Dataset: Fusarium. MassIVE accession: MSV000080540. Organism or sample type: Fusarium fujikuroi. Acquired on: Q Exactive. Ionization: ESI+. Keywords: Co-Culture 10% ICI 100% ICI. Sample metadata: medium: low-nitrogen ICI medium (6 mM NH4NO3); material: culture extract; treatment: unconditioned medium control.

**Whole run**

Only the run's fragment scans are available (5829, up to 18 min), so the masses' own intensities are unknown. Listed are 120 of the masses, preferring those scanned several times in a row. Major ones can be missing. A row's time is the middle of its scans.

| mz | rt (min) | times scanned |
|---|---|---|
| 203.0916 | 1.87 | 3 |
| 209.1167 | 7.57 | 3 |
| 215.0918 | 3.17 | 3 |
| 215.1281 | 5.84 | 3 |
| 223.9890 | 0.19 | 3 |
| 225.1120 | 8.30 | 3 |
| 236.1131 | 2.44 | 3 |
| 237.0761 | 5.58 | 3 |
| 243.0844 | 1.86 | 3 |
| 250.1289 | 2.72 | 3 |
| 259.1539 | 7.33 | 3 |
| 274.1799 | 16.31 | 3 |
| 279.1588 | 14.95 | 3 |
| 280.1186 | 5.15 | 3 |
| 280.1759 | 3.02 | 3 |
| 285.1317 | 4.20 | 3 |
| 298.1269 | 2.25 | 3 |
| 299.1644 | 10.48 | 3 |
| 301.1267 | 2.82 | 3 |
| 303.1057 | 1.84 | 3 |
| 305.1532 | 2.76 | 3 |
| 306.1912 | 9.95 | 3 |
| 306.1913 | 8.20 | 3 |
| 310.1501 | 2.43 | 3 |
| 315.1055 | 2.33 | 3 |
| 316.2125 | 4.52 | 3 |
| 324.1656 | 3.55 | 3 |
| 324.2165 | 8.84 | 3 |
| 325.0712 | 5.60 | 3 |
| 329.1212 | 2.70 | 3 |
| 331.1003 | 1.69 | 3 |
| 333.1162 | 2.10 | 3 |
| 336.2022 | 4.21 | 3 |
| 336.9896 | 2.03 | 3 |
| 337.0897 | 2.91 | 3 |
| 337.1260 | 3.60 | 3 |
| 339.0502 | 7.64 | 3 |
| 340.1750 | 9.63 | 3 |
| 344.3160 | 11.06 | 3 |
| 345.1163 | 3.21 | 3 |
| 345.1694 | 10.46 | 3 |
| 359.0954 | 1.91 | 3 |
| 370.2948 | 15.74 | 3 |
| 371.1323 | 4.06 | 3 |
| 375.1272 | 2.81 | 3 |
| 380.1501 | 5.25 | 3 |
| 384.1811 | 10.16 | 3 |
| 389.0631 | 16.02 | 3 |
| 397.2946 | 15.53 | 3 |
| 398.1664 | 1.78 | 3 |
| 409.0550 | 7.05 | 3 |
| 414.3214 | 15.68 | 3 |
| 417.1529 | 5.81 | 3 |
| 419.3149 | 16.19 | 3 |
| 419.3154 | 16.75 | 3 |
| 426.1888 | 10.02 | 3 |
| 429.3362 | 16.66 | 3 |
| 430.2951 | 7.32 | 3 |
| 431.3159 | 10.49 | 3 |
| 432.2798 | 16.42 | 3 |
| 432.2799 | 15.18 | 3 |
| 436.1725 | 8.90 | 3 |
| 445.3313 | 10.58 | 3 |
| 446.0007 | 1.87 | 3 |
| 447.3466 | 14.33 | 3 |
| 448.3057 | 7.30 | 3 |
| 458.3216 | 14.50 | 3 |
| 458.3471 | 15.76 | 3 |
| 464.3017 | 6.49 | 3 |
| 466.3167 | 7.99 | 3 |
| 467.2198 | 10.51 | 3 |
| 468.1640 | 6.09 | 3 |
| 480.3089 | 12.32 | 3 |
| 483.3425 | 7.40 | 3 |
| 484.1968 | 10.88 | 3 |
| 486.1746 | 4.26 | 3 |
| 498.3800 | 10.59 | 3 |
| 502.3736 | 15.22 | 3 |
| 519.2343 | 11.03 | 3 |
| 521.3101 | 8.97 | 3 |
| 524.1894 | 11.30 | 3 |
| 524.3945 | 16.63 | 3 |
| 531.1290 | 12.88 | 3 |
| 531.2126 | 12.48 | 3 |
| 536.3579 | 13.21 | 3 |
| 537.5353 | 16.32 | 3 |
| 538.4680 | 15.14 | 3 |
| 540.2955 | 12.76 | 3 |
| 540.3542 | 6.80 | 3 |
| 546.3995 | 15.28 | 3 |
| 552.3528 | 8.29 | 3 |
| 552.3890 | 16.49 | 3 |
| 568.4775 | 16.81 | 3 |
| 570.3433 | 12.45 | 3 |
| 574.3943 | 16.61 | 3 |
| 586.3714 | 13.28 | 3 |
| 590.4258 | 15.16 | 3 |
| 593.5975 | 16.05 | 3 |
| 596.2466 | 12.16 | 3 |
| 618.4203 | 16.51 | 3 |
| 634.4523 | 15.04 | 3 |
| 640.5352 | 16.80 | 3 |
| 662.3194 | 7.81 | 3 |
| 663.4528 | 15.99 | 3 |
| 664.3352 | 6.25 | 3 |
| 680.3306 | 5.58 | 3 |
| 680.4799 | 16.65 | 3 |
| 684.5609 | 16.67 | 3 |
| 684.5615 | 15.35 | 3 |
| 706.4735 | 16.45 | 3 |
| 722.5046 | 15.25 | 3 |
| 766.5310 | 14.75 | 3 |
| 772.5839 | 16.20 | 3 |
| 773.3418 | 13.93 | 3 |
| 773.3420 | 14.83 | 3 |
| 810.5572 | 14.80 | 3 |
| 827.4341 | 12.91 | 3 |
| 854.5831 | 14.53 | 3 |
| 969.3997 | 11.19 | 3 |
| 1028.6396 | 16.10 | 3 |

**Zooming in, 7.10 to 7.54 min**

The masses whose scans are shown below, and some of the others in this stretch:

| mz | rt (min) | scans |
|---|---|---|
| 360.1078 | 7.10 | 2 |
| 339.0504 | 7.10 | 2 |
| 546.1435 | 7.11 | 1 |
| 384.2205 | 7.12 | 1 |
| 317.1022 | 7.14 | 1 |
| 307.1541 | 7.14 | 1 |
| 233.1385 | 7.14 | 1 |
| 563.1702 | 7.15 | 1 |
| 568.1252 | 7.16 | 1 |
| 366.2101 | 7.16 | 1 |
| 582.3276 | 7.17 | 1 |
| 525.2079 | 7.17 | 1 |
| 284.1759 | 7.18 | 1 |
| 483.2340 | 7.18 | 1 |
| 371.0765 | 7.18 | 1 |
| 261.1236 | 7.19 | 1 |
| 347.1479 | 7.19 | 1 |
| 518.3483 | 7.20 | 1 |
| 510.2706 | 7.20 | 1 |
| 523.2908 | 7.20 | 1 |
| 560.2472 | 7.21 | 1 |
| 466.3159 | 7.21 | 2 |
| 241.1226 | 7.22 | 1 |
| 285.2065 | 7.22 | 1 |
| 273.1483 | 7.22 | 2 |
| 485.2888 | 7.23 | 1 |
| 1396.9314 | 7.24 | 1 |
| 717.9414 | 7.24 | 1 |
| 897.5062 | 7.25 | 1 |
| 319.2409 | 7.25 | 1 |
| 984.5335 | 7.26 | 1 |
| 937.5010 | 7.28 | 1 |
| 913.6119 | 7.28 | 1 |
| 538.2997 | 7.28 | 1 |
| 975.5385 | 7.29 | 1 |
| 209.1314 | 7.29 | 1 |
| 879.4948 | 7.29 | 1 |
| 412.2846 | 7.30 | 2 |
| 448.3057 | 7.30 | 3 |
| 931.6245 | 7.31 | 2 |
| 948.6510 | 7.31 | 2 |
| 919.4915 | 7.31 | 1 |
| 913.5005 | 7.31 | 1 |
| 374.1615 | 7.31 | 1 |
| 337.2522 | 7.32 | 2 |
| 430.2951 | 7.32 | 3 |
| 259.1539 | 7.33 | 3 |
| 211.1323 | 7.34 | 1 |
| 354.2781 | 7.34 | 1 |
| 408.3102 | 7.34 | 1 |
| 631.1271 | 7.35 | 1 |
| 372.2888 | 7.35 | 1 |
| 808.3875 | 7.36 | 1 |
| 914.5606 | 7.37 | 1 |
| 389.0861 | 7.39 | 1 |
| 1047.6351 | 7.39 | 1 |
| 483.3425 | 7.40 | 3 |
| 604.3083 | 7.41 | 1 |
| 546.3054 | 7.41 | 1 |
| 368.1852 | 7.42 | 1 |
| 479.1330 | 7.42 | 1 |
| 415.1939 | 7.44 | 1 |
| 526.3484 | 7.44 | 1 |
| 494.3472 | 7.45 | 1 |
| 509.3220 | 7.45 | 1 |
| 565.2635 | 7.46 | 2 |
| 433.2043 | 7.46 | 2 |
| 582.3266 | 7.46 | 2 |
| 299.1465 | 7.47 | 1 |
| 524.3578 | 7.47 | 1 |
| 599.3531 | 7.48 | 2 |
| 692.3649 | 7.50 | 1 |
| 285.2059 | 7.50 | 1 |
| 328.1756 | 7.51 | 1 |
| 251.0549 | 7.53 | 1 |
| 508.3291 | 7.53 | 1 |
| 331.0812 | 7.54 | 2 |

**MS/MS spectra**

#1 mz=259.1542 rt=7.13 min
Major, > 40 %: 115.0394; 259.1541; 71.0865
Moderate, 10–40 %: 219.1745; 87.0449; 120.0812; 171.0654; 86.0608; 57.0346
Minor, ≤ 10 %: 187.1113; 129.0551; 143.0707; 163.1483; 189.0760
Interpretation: By mass alone: 143.0707 C7H11O3+, 129.0551 C6H9O3+, 120.0812 C8H10N+, 115.0394 C5H7O3+, 87.0449 C4H7O2+, 86.0608 C4H8NO+, 71.0865 C5H11+. Commonly read as 120.0812 (phenylalanine immonium), though other structures fit.

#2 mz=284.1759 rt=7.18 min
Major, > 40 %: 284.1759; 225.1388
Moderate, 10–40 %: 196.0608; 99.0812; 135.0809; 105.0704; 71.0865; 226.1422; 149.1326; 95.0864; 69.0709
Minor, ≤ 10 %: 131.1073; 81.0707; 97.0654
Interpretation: By mass alone: 149.1326 C11H17+, 135.0809 C9H11O+, 131.1073 C7H15O2+, 105.0704 C8H9+, 99.0812 C6H11O+, 97.0654 C6H9O+, 95.0864 C7H11+, 81.0707 C6H9+, 71.0865 C5H11+, 69.0709 C5H9+.

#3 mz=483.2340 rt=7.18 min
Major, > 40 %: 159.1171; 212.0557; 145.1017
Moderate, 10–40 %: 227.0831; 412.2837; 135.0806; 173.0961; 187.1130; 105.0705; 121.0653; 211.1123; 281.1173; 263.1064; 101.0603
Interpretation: By mass alone: 159.1171 C12H15+, 145.1017 C11H13+, 121.0653 C8H9O+, 105.0705 C8H9+, 101.0603 C5H9O2+.

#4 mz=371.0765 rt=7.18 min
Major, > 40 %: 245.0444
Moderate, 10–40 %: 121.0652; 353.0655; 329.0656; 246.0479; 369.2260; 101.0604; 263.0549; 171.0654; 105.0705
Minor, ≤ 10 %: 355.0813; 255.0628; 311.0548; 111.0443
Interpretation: Tentative composition C19H15O8+.
Peaks:
353.0655 = C19H13O7+ loss of H2O
329.0656 = C17H13O7+ loss of C2H2O
311.0548 = C17H11O6+ loss of C2H4O2
263.0549 = C13H11O6+
245.0444 = C13H9O5+
121.0652 = C8H9O+
111.0443 = C6H7O2+
105.0705 = C8H9+

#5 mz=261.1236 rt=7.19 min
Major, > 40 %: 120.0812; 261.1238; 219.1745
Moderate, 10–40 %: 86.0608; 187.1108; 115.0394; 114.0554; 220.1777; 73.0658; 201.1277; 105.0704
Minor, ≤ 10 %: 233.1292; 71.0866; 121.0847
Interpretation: Tentatively cyclo(Phe-4-Hyp), O=C1C(Cc2ccccc2)N=C(O)C2CC(O)CN12 or a related isomer (C14H16N2O3, [M+H]+).
Candidates for C14H16N2O3 [M+H]+, with the chance of each:
cyclo(Phe-4-Hyp), O=C1C(Cc2ccccc2)N=C(O)C2CC(O)CN12: 0.16
cyclo(-L-Phe-D-6-Hyp), O=C1C(Cc2ccccc2)N=C(O)C2(O)CCCN12: 0.07
other: 0.77
Peaks:
261.1238 = C14H17N2O3+ precursor
233.1292 = C13H17N2O2+ loss of CO
120.0812 = C8H10N+
115.0394 = C5H7O3+
114.0554 = C5H8NO2+
105.0704 = C8H9+
86.0608 = C4H8NO+
73.0658 = C4H9O+
71.0866 = C5H11+

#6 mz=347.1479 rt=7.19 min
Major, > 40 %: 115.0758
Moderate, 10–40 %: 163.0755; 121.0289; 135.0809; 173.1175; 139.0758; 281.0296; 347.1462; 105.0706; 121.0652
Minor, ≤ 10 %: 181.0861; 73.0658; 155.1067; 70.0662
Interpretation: Tentative formulas, best first: C19H23O6+, score 0.48. By mass alone: 135.0809 C9H11O+, 121.0652 C8H9O+, 115.0758 C6H11O2+, 105.0706 C8H9+, 73.0658 C4H9O+.

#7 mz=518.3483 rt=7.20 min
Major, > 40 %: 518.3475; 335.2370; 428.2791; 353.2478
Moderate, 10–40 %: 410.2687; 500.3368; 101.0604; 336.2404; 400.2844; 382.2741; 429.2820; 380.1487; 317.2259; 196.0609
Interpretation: By mass alone: 101.0604 C5H9O2+.

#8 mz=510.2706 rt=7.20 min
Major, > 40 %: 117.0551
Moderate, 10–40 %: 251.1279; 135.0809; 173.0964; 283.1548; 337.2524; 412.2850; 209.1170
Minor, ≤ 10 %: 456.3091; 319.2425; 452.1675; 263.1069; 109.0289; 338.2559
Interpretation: Tentative formulas, best first: C26H40NO9+, score 0.62. Assuming C26H40NO9+: fragments: 337.2524 C24H33O+, 319.2425 C24H31+, 283.1548 C15H23O5+, 263.1069 C18H15O2+, 251.1279 C14H19O4+, 209.1170 C12H17O3+, 173.0964 C12H13O+, 135.0809 C9H11O+, 117.0551 C5H9O3+, 109.0289 C6H5O2+.

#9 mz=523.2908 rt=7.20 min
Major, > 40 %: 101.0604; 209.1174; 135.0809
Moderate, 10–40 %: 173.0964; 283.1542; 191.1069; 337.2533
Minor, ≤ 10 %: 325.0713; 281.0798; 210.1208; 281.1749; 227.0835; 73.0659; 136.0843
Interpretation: Tentative formulas, best first: C29H39N4O5+, score 0.08. By mass alone: 135.0809 C9H11O+, 101.0604 C5H9O2+.

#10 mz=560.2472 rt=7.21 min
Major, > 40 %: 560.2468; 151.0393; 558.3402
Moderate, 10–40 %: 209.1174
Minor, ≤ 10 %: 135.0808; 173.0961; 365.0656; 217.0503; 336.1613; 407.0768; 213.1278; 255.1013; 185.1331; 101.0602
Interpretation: By mass alone: 135.0808 C9H11O+, 101.0602 C5H9O2+.

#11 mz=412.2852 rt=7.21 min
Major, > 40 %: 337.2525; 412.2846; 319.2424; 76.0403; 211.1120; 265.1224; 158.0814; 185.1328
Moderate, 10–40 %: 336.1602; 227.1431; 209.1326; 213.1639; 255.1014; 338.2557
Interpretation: Tentative composition C26H38NO3+. Possibly formed in the source.
Peaks:
412.2846 = C26H38NO3+ precursor
337.2525 = C24H33O+ loss of C2H5NO2
319.2424 = C24H31+ loss of C2H7NO3
255.1014 = C16H15O3+
227.1431 = C16H19O+
213.1639 = C16H21+
211.1120 = C15H15O+
209.1326 = C16H17+
185.1328 = C14H17+
158.0814 = C7H12NO3+
76.0403 = C2H6NO2+

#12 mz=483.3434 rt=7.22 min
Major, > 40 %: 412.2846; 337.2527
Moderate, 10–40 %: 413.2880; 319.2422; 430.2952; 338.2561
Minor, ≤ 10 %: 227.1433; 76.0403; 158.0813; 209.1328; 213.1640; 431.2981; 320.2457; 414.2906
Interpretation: [M+NH4]+ of C26H43NO6, probably glycocholic acid, CC(CCC(=O)NCC(=O)O)C1CCC2C3C(O)CC4CC(O)CCC4(C)C3CC(O)C12C.
Candidates for C26H43NO6 [M+NH4]+, with the chance of each:
glycocholic acid, CC(CCC(=O)NCC(=O)O)C1CCC2C3C(O)CC4CC(O)CCC4(C)C3CC(O)C12C: 0.70
glycohyocholic acid, CC(CCC(=O)NCC(=O)O)C1CCC2C3C(O)C(O)C4CC(O)CCC4(C)C3CCC12C: 0.06
CC(CCC(=O)NCC(=O)O)C1CCC2C3(O)CCC4CC(O)CCC4(C)C3CC(O)C12C: 0.03
other: 0.21
Peaks:
430.2952 = C26H40NO4+ loss of 2 H2O + NH3
412.2846 = C26H38NO3+
337.2527 = C24H33O+
319.2422 = C24H31+
227.1433 = C16H19O+
213.1640 = C16H21+
209.1328 = C16H17+
158.0813 = C7H12NO3+
76.0403 = C2H6NO2+

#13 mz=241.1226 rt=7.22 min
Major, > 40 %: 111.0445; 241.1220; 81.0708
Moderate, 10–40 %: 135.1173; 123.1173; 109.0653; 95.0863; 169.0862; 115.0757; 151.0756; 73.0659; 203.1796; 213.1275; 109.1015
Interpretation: Tentative composition C16H17O2+. A better scan would help confirm this.
Peaks:
241.1220 = C16H17O2+ precursor
213.1275 = C15H17O+ loss of CO
151.0756 = C9H11O2+ loss of C7H6
115.0757 = C6H11O2+
111.0445 = C6H7O2+
109.1015 = C8H13+
109.0653 = C7H9O+
95.0863 = C7H11+
81.0708 = C6H9+
73.0659 = C4H9O+

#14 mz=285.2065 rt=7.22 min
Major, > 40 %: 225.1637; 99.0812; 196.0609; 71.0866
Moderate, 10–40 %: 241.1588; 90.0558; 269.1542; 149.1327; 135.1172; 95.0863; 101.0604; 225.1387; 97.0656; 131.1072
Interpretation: Tentative composition C16H29O4+.
Peaks:
149.1327 = C11H17+
135.1172 = C10H15+
131.1072 = C7H15O2+
101.0604 = C5H9O2+
99.0812 = C6H11O+
97.0656 = C6H9O+
95.0863 = C7H11+
71.0866 = C5H11+

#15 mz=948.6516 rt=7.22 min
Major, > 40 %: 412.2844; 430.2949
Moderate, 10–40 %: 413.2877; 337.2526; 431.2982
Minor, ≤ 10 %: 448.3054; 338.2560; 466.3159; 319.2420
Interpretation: [2M+NH4]+ of C26H43NO6; probably glycocholic acid, CC(CCC(=O)NCC(=O)O)C1CCC2C3C(O)CC4CC(O)CCC4(C)C3CC(O)C12C or a near isomer. Likely class: Steroids and steroid derivatives. Another ion of the same compound would help confirm this.
Peaks:
430.2949 = C26H40NO4+
412.2844 = C26H38NO3+
319.2420 = C24H31+

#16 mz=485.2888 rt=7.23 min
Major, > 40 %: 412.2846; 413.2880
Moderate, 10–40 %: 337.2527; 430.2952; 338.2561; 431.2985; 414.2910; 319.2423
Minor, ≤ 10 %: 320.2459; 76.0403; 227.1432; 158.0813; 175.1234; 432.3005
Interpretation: Composition C27H42NaO6+; not identified further. Another ion of the same compound would help confirm this.
Peaks:
412.2846 = C23H40O6+•
319.2423 = C24H31+
227.1432 = C16H19O+

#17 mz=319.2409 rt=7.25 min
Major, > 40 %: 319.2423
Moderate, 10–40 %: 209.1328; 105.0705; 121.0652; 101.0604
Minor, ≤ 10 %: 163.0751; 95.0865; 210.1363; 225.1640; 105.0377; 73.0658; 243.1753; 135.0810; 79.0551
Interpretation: Composition C24H31+; not identified further. Possibly formed in the source.
Peaks:
319.2423 = C24H31+ precursor
225.1640 = C17H21+ loss of C7H10
209.1328 = C16H17+
105.0705 = C8H9+
95.0865 = C7H11+
79.0551 = C6H7+

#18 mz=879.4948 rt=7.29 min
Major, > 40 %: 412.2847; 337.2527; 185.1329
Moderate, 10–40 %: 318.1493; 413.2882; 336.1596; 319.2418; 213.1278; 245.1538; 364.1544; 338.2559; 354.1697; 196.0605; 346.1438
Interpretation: Not annotated.

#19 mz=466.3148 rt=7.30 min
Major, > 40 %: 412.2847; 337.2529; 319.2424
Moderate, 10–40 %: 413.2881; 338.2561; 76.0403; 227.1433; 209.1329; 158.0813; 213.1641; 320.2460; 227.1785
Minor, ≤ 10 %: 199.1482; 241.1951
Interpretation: C26H43NO6, [M+H]+: glycocholic acid or an isomer (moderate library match). CC(CCC(=O)NCC(=O)O)C1CCC2C3C(O)CC4CC(O)CCC4(C)C3CC(O)C12C.
Peaks:
412.2847 = C26H38NO3+ loss of 3 H2O
337.2529 = C24H33O+
319.2424 = C24H31+
241.1951 = C18H25+
227.1433 = C16H19O+
213.1641 = C16H21+
209.1329 = C16H17+
199.1482 = C15H19+
158.0813 = C7H12NO3+
76.0403 = C2H6NO2+

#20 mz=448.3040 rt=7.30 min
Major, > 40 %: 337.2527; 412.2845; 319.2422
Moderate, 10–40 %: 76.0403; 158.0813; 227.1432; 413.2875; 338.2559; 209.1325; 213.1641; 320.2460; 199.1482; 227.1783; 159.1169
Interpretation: Appears at about the same time as scan 15, and the two masses fit one molecule, C26H43NO6, as [2M+NH4]+ there and [M+H-H2O]+ here. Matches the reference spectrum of glycocholic acid. Formula C26H43NO6, ion [M+H-H2O]+, structure CC(CCC(=O)NCC(=O)O)C1CCC2C3C(O)CC4CC(O)CCC4(C)C3CC(O)C12C.
Peaks:
412.2845 = C26H38NO3+ loss of 2 H2O
337.2527 = C24H33O+
319.2422 = C24H31+
227.1432 = C16H19O+
213.1641 = C16H21+
209.1325 = C16H17+
199.1482 = C15H19+
159.1169 = C12H15+
158.0813 = C7H12NO3+
76.0403 = C2H6NO2+

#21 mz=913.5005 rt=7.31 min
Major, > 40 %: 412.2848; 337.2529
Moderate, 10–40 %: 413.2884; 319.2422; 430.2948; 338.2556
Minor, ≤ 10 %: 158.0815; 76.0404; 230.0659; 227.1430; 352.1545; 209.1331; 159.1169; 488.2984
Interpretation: By mass alone: 159.1169 C12H15+, 76.0404 C2H6NO2+.

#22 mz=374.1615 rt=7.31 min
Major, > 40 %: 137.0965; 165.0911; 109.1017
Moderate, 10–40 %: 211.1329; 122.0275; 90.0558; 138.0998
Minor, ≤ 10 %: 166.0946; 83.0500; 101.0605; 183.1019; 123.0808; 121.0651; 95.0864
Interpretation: By mass alone: 137.0965 C9H13O+, 123.0808 C8H11O+, 121.0651 C8H9O+, 109.1017 C8H13+, 101.0605 C5H9O2+, 90.0558 C3H8NO2+, 83.0500 C5H7O+.

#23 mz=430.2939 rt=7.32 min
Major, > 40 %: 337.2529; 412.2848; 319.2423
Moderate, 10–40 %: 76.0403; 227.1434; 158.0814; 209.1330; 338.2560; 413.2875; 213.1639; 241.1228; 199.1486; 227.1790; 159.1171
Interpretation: Appears at about the same time as scan 12, and together they fit one molecule, C26H43NO6, as [M+NH4]+ there and [M+H-2H2O]+ here. So this ion is probably C26H40NO4+.
Peaks:
412.2848 = C26H38NO3+ loss of H2O
337.2529 = C24H33O+ loss of C2H7NO3
319.2423 = C24H31+
241.1228 = C16H17O2+
227.1790 = C17H23+
227.1434 = C16H19O+
213.1639 = C16H21+
209.1330 = C16H17+
199.1486 = C15H19+
159.1171 = C12H15+
158.0814 = C7H12NO3+
76.0403 = C2H6NO2+

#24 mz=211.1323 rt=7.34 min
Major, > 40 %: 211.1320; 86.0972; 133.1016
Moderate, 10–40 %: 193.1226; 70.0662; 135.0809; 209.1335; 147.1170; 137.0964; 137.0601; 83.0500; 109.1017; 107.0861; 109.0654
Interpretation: Precursor loses H2O to 193.1226, CH2O2 + H2O to 147.1170. By mass alone: 147.1170 C11H15+, 135.0809 C9H11O+, 133.1016 C10H13+, 109.1017 C8H13+, 109.0654 C7H9O+, 107.0861 C8H11+, 86.0972 C5H12N+, 83.0500 C5H7O+. Commonly read as 86.0972 (leucine or isoleucine immonium), though other structures fit.

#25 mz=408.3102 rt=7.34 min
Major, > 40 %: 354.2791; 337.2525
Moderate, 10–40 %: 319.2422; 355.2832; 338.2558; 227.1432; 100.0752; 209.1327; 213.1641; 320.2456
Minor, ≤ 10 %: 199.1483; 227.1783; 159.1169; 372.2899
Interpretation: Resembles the [M+H]+ spectrum of a known compound (CC(CCC(=O)OCCN)C1CCC2C3C(O)CC4CC(O)CCC4(C)C3CC(O)C12C, m/z 452.3370); the precursor differs by -C2H4O. Ion C24H42NO4+, neutral C24H41NO4. The scaffold is a hypothesis.
Peaks:
372.2899 = C24H38NO2+ loss of 2 H2O
354.2791 = C24H36NO+ loss of 3 H2O
337.2525 = C24H33O+
319.2422 = C24H31+
213.1641 = C16H21+
209.1327 = C16H17+
199.1483 = C15H19+
159.1169 = C12H15+
100.0752 = C5H10NO+

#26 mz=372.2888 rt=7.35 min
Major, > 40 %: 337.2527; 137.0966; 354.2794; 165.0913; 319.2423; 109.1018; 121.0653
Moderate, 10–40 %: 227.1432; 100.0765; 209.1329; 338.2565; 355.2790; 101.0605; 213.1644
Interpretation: Appears at about the same time as scan 25, and together they fit one molecule, C24H41NO4, as [M+H]+ there and [M+H-2H2O]+ here. That would make the ion C24H38NO2+.
Peaks:
354.2794 = C24H36NO+ loss of H2O
337.2527 = C24H33O+ loss of H2O + NH3
319.2423 = C24H31+ loss of 2 H2O + NH3
227.1432 = C16H19O+
213.1644 = C16H21+
165.0913 = C10H13O2+
137.0966 = C9H13O+
121.0653 = C8H9O+
109.1018 = C8H13+
101.0605 = C5H9O2+
100.0765 = C5H10NO+

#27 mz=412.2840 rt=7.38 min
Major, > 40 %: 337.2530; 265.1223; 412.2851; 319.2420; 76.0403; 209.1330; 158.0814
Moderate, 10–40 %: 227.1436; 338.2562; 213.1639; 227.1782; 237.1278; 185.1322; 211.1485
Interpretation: Composition C26H38NO3+; not identified further. Another ion of the same compound would help confirm this.
Peaks:
412.2851 = C26H38NO3+ precursor
337.2530 = C24H33O+ loss of C2H5NO2
319.2420 = C24H31+ loss of C2H7NO3
237.1278 = C17H17O+
227.1436 = C16H19O+
213.1639 = C16H21+
211.1485 = C16H19+
209.1330 = C16H17+
185.1322 = C14H17+
158.0814 = C7H12NO3+
76.0403 = C2H6NO2+

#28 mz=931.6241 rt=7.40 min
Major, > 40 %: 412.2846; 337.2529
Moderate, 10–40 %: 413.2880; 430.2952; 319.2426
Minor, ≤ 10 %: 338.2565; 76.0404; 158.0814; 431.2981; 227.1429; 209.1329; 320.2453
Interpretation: Comes out with scan 15, and together they fit one molecule, C26H43NO6, as [2M+NH4]+ there and [2M+H]+ here. The ion is then C52H87N2O12+.
Peaks:
430.2952 = C26H40NO4+
412.2846 = C26H38NO3+
337.2529 = C24H33O+
319.2426 = C24H31+
227.1429 = C16H19O+
158.0814 = C7H12NO3+
76.0404 = C2H6NO2+

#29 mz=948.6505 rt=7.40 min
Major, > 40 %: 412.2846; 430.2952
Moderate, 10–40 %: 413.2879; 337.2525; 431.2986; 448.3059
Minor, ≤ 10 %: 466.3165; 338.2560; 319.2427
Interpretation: [2M+NH4]+ of C26H43NO6, probably glycocholic acid, CC(CCC(=O)NCC(=O)O)C1CCC2C3C(O)CC4CC(O)CCC4(C)C3CC(O)C12C. Another ion of the same compound would help confirm this.
Peaks:
466.3165 = C26H44NO6+
448.3059 = C26H42NO5+
430.2952 = C26H40NO4+
412.2846 = C26H38NO3+
319.2427 = C24H31+

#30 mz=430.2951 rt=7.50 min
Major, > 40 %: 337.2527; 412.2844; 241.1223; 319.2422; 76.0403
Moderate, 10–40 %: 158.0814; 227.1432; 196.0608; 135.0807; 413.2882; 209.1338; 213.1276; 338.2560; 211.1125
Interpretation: This mass peaks at the same time as that of scan 12, and the two masses fit one molecule, C26H43NO6, as [M+NH4]+ there and [M+H-2H2O]+ here. [M+H-2H2O]+ of C26H43NO6; probably glycocholic acid, CC(CCC(=O)NCC(=O)O)C1CCC2C3C(O)CC4CC(O)CCC4(C)C3CC(O)C12C or a near isomer.
Candidates for C26H43NO6 [M+H-2H2O]+, with the chance of each:
glycocholic acid, CC(CCC(=O)NCC(=O)O)C1CCC2C3C(O)CC4CC(O)CCC4(C)C3CC(O)C12C: 0.37
CC(CCC(=O)NCC(=O)O)C1CCC2C3(O)CCC4CC(O)CCC4(C)C3CC(O)C12C: 0.05
other: 0.58
Peaks:
412.2844 = C26H38NO3+ loss of H2O
337.2527 = C24H33O+ loss of C2H7NO3
319.2422 = C24H31+
241.1223 = C16H17O2+
227.1432 = C16H19O+
213.1276 = C15H17O+
211.1125 = C15H15O+
209.1338 = C16H17+
196.0608 = C9H10NO4+
158.0814 = C7H12NO3+
135.0807 = C9H11O+
76.0403 = C2H6NO2+

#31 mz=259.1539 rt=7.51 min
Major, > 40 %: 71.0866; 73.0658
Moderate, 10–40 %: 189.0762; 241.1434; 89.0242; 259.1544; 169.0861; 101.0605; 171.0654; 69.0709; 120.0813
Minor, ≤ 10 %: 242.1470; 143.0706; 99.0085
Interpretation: Precursor loses H2O to 241.1434. By mass alone: 120.0813 C8H10N+, 101.0605 C5H9O2+, 99.0085 C4H3O3+, 89.0242 C3H5O3+, 73.0658 C4H9O+.

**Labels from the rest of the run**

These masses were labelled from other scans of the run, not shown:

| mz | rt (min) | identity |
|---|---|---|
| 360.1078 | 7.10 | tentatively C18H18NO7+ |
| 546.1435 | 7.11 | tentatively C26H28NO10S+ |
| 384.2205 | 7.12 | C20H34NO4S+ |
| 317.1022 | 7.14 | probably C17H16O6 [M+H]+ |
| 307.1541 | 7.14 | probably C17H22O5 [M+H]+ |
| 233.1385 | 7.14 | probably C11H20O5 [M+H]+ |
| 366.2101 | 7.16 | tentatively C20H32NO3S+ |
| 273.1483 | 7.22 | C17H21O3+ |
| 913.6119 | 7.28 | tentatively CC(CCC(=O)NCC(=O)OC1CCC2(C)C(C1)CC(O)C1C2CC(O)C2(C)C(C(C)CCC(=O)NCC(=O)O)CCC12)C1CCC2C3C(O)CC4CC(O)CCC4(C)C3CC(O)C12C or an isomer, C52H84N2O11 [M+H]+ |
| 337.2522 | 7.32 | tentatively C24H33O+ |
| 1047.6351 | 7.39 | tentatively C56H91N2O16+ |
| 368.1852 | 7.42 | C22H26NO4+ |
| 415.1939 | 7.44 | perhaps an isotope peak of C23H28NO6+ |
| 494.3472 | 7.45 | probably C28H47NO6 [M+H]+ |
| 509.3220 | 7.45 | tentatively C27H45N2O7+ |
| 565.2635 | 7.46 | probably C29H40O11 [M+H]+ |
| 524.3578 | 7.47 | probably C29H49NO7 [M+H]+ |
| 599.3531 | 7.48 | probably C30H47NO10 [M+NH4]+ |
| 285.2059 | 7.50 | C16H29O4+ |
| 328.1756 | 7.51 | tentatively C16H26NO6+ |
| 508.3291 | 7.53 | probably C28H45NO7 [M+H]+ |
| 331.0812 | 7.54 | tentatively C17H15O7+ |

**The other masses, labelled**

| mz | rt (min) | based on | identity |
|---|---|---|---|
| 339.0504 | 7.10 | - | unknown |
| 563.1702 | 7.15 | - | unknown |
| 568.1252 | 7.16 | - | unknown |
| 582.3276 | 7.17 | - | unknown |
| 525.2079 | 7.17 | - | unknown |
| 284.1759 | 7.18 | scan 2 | unknown |
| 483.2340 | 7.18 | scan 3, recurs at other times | unknown (perhaps background, or a peak's tail) |
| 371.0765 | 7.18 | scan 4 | tentatively C19H15O8+ |
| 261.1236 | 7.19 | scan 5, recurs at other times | tentatively cyclo(Phe-4-Hyp) or an isomer, C14H16N2O3 [M+H]+ (perhaps background, or a peak's tail) |
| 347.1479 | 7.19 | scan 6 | unknown |
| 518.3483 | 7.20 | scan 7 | unknown |
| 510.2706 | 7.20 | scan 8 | unknown |
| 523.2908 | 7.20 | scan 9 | unknown |
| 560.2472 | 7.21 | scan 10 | unknown |
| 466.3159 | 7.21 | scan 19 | tentatively glycocholic acid or an isomer, C26H43NO6 [M+H]+ |
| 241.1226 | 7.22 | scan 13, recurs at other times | tentatively C16H17O2+ (perhaps background, or a peak's tail) |
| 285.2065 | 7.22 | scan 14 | tentatively C16H29O4+ |
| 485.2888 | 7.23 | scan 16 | probably C27H42NaO6+ |
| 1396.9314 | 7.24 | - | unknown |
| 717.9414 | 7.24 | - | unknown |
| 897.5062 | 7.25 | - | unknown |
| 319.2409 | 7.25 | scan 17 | probably C24H31+ |
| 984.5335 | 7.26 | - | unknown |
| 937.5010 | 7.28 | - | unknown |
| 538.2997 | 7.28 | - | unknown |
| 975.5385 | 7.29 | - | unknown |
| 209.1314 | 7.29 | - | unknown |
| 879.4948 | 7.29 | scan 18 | unknown |
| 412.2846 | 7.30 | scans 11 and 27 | tentatively C26H38NO3+ |
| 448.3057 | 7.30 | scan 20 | putatively glycocholic acid, C26H43NO6 [M+H-H2O]+ |
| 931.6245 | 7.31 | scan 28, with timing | probably [2M+H]+ of the molecule that gives 448.3057 (putatively glycocholic acid) |
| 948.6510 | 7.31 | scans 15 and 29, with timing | probably [2M+NH4]+ of the molecule that gives 448.3057 (putatively glycocholic acid) |
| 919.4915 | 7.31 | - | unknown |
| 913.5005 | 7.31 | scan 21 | unknown |
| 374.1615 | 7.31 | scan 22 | unknown |
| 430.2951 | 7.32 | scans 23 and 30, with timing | probably [M+H-2H2O]+ of the molecule that gives 483.3425 (likely glycocholic acid) |
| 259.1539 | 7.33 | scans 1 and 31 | unknown |
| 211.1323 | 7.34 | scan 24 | unknown |
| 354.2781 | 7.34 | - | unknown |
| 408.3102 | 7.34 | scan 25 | probably C24H41NO4 [M+H]+ |
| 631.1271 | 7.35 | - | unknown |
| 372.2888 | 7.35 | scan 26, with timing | probably [M+H-2H2O]+ of the molecule that gives 408.3102 (C24H41NO4) |
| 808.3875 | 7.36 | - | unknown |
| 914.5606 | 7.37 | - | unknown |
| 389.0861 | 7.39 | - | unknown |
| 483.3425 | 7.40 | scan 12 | likely glycocholic acid, C26H43NO6 [M+NH4]+ |
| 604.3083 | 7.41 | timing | probably [M+Na]+ of the molecule that gives 599.3531 (C30H47NO10) |
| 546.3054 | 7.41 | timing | probably [M+H-2H2O]+ of the molecule that gives 599.3531 (C30H47NO10) |
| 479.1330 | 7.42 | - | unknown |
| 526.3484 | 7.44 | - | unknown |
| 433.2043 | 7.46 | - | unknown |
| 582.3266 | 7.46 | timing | probably [M+H]+ of the molecule that gives 599.3531 (C30H47NO10) |
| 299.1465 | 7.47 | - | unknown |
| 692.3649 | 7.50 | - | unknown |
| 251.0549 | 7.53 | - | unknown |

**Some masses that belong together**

- At 7.30 min, 3 masses probably come from one molecule, putatively glycocholic acid (C26H43NO6): 448.3057 [M+H-H2O]+, 931.6245 [2M+H]+ and 948.6510 [2M+NH4]+.
- At 7.34 min, 2 masses probably come from one molecule, C24H41NO4: 408.3102 [M+H]+ and 372.2888 [M+H-2H2O]+.
- At 7.40 min, 2 masses probably come from one molecule, likely glycocholic acid (C26H43NO6): 483.3425 [M+NH4]+ and 430.2951 [M+H-2H2O]+.
- At 7.48 min, 4 masses probably come from one molecule, C30H47NO10: 599.3531 [M+NH4]+, 582.3266 [M+H]+, 604.3083 [M+Na]+ and 546.3054 [M+H-2H2O]+.